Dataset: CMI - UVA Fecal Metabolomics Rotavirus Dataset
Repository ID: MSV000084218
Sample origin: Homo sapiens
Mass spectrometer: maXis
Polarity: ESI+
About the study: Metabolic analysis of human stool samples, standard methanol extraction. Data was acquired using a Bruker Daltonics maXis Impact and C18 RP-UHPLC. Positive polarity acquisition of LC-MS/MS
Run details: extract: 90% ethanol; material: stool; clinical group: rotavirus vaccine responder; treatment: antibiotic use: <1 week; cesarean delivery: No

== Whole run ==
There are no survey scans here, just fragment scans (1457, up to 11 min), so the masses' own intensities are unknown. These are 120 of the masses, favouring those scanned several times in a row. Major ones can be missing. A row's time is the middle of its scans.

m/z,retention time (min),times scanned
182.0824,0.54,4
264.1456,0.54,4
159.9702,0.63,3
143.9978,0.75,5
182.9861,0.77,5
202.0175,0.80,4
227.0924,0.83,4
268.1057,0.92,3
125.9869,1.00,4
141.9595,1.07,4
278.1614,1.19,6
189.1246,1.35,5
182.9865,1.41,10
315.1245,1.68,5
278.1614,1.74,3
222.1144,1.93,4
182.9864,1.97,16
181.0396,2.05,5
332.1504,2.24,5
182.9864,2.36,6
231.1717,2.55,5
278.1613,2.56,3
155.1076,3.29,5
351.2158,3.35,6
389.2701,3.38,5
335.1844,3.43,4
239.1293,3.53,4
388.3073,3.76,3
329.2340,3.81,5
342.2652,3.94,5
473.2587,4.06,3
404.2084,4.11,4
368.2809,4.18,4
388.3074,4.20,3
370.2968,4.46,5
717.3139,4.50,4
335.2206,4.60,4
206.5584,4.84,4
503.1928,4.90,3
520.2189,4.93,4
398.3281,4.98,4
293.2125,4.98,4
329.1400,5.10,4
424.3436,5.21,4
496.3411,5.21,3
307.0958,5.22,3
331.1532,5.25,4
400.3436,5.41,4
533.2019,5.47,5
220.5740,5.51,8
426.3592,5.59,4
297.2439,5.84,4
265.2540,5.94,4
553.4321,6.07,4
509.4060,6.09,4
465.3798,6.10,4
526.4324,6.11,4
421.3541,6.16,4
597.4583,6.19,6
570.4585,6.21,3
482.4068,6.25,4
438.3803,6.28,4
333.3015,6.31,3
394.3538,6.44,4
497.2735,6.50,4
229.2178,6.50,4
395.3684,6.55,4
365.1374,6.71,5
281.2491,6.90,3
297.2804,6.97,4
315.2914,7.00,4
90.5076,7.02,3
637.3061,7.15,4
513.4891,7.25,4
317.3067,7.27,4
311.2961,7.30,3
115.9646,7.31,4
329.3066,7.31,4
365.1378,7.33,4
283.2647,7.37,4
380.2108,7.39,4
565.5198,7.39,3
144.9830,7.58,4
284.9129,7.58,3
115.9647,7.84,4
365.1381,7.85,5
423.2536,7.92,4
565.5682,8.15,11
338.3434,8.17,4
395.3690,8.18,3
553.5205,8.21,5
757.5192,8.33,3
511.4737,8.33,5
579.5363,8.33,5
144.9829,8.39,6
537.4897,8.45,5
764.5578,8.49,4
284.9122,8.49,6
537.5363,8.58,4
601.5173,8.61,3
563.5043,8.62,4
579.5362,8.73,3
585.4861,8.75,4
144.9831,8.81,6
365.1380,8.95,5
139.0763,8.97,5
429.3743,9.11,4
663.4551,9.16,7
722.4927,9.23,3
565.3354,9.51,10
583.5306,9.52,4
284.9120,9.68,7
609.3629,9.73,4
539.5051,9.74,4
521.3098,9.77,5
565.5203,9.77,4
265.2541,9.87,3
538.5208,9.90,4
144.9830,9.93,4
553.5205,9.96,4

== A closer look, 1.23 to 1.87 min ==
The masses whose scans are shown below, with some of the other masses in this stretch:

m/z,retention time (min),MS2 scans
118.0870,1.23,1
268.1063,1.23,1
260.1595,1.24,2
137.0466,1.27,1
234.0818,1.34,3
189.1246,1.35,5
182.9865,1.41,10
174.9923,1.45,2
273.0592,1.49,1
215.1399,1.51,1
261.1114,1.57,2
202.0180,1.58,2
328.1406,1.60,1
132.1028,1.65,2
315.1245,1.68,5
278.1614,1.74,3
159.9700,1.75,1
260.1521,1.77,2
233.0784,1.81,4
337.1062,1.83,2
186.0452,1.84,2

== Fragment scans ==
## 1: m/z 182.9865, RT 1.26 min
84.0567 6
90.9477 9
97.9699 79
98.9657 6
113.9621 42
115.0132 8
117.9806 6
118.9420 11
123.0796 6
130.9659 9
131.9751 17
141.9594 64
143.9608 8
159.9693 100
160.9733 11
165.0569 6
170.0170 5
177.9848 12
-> Reads as inorganic or metal-containing ion.

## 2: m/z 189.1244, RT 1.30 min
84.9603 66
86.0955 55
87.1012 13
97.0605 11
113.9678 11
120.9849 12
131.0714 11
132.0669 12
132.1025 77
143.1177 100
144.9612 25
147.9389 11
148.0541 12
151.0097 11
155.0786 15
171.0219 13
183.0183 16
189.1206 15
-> C8H17N2O3+; most likely C8H16N2O3 as [M+H]+. No structure assigned. Some main peaks are unassigned, so the spectrum may be mixed.

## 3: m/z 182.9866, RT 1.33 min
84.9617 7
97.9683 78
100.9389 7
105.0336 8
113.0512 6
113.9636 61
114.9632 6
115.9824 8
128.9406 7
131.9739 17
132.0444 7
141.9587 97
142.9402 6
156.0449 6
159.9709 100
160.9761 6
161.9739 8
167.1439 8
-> Reads as inorganic or metal-containing ion.

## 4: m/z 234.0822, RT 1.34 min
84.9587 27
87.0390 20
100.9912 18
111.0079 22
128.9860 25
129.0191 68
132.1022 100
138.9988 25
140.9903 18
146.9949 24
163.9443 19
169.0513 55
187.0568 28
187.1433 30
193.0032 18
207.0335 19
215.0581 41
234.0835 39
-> Formula: undetermined. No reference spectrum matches.

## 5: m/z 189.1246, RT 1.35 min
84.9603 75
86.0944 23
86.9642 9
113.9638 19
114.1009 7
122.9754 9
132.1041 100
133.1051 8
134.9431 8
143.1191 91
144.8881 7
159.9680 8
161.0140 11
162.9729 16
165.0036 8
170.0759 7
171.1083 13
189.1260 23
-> The ion is C8H17N2O3+. Some main peaks are unassigned, so the spectrum may be mixed.

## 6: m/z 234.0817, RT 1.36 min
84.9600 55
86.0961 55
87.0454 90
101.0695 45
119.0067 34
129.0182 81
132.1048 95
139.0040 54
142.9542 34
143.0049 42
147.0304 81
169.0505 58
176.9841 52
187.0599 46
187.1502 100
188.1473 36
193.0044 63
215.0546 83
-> By mass alone: 87.0454 C4H7O2+. Formula: undetermined. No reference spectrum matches.

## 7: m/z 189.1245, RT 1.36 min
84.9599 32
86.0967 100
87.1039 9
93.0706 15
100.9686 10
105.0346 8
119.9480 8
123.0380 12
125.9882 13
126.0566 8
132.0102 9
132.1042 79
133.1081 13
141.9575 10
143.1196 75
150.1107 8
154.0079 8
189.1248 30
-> Tentatively Gly-Leu, CC(C)CC(NC(=O)CN)C(=O)O or a related isomer (C8H16N2O3, [M+H]+). Likely class: Carboxylic acids and derivatives.
Assigned peaks:
- 86.0967: C5H12N+ (loss of C3H5NO3)
- 93.0706: C7H9+
- 126.0566: C6H8NO2+
- 143.1196: C7H15N2O+ (loss of CH2O2)
- 189.1248: C8H17N2O3+ (precursor)

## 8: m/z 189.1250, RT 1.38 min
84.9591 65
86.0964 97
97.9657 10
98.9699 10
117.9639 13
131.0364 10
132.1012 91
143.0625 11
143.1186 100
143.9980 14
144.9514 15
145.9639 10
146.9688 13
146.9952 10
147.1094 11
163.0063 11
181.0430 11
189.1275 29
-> Tentatively Gly-Leu, CC(C)CC(NC(=O)CN)C(=O)O or a related isomer (C8H16N2O3, [M+H]+).

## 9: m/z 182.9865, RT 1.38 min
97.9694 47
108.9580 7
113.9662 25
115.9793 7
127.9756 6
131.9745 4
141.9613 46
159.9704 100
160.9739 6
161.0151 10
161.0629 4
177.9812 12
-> Reads as inorganic or metal-containing ion.

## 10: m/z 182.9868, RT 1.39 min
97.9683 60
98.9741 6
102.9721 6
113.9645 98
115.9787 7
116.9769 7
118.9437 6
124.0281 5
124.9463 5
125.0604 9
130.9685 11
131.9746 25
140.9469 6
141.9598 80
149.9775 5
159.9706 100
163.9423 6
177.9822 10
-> Reads as inorganic or metal-containing ion.

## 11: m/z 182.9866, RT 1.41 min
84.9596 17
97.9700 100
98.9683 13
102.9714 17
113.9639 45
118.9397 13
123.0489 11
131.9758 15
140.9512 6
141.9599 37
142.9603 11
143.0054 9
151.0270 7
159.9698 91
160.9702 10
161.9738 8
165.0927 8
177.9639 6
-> Reads as inorganic or metal-containing ion. This scan alone may not settle the call.

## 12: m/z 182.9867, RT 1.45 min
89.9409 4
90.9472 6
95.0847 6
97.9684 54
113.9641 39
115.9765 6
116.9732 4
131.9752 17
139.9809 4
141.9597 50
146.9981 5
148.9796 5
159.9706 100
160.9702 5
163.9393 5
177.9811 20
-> Reads as inorganic or metal-containing ion.

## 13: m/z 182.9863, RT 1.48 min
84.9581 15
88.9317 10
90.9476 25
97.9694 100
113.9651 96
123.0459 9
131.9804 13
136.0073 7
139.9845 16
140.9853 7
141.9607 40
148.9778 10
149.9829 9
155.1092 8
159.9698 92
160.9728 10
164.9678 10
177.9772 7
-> Reads as inorganic or metal-containing ion.

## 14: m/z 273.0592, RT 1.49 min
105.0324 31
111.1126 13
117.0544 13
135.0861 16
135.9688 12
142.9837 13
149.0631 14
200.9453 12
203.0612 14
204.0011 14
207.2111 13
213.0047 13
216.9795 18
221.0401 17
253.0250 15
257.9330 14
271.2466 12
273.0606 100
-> By mass alone: 117.0544 C5H9O3+. Formula: undetermined. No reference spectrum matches.

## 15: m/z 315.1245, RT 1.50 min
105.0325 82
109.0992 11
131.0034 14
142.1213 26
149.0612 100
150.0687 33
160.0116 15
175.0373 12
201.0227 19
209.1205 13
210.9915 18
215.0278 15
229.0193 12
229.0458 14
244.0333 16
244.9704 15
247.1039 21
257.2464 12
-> Tentatively Diethylene glycol dibenzoate, O=C(OCCOCCOC(=O)c1ccccc1)c1ccccc1 (C18H18O5, [M+H]+). Some main peaks are unassigned, so the spectrum may be mixed.

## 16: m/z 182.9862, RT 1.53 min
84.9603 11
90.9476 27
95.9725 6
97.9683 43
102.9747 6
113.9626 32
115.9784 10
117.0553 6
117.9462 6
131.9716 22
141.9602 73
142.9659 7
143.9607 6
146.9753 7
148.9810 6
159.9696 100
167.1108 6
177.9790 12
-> Reads as inorganic or metal-containing ion.

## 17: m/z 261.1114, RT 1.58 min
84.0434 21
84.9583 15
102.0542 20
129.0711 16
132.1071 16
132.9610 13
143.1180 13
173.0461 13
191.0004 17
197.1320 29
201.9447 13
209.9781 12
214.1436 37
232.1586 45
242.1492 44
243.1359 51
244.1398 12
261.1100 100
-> By mass alone: 129.0711 C10H9+. Formula: undetermined. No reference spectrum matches.

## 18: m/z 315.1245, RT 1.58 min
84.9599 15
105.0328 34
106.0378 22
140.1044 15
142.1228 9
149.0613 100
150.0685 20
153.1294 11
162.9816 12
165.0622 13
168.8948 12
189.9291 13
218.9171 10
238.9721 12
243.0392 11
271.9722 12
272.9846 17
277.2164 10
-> Tentatively Diethylene glycol dibenzoate, O=C(OCCOCCOC(=O)c1ccccc1)c1ccccc1 or a related isomer (C18H18O5, [M+H]+). Some main peaks are unassigned, so the spectrum may be mixed.

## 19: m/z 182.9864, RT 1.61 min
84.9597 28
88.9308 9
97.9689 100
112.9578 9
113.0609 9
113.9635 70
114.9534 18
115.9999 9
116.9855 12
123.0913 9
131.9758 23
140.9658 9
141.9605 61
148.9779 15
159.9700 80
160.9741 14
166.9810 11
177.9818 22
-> Reads as inorganic or metal-containing ion. This scan alone may not settle the call.

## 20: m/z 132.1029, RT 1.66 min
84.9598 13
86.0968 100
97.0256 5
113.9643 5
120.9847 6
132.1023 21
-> Tentatively Leucine, CC(C)CC(N)C(=O)O or a related isomer (C6H13NO2, [M+H]+). Likely class: Carboxylic acids and derivatives.
Assigned peaks:
- 86.0968: C5H12N+ (loss of CH2O2)
- 132.1023: C6H14NO2+ (precursor)

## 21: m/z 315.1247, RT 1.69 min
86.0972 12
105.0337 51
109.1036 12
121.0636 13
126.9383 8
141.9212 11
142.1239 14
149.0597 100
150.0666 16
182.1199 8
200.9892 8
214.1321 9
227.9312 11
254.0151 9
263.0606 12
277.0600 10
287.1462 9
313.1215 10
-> By mass alone: 142.1239 C8H16NO+, 86.0972 C5H12N+. Formula: undetermined. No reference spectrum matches.

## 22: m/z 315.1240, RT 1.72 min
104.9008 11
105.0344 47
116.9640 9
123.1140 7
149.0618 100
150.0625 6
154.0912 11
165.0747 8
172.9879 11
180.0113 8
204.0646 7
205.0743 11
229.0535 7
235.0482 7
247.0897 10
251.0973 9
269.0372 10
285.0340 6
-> The ion is C18H19O5+. Some main peaks are unassigned, so the spectrum may be mixed.

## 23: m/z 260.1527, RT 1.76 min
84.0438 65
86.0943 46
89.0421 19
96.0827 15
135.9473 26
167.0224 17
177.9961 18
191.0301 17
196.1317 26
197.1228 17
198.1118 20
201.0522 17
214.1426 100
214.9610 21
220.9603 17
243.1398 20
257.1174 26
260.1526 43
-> Formula: undetermined. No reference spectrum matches.

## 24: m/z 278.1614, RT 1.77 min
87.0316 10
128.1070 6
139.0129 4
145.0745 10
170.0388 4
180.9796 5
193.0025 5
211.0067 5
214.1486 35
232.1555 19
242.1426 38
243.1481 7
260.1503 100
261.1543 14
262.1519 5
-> Tentative composition C12H24NO6+. This scan alone may not settle the call.
Assigned peaks:
- 128.1070: C7H14NO+ (loss of C5H10O5)
- 232.1555: C11H22NO4+ (loss of CH2O2)
- 260.1503: C12H22NO5+ (loss of H2O)

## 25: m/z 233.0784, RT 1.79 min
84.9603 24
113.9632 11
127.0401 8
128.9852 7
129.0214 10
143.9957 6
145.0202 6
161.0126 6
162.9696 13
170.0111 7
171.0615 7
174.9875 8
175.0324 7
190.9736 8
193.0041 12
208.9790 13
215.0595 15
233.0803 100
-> Tentative composition C11H14NaO4+. This scan alone may not settle the call.

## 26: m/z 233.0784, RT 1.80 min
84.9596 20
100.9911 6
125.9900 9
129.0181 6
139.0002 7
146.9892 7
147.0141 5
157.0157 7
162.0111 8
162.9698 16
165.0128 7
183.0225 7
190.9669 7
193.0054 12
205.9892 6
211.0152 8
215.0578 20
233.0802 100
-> Tentative composition C11H14NaO4+. This scan alone may not settle the call.

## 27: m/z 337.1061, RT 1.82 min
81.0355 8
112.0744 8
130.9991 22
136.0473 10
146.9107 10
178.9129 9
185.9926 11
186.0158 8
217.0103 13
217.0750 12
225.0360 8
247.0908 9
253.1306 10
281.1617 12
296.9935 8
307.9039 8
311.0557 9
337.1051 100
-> The ion is C18H18NaO5+. Another ion of the same compound would help confirm this.

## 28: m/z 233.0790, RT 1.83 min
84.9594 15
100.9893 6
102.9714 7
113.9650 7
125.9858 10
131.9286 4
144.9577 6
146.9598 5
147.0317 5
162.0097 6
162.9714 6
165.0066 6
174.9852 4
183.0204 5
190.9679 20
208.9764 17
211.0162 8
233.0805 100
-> Tentative composition C11H14NaO4+. This scan alone may not settle the call.

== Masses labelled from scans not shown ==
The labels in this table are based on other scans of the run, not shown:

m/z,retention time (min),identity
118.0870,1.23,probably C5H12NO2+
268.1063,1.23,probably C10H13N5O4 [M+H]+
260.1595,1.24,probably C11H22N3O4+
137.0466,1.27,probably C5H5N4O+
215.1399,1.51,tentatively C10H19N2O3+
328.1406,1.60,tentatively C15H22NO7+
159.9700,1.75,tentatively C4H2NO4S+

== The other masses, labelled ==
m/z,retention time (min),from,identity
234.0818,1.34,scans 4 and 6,unlabelled
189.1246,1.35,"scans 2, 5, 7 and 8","tentatively Gly-Leu or an isomer, C8H16N2O3 [M+H]+"
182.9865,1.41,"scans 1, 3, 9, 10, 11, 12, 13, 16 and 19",probably an inorganic or metal-containing ion
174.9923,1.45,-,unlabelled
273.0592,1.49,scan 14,unlabelled
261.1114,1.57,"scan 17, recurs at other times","unlabelled (perhaps background, or a peak's tail)"
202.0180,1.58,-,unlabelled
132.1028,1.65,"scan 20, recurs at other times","tentatively Leucine or an isomer, C6H13NO2 [M+H]+ (perhaps background, or a peak's tail)"
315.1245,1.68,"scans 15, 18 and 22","tentatively Diethylene glycol dibenzoate, C18H18O5 [M+H]+ (the spectrum may be mixed), usually a lab contaminant"
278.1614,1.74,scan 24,tentatively C12H24NO6+
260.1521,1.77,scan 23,unlabelled
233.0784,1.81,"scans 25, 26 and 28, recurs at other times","tentatively C11H14NaO4+ (perhaps background, or a peak's tail)"
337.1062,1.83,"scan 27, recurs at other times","probably C18H18NaO5+ (perhaps background, or a peak's tail)"
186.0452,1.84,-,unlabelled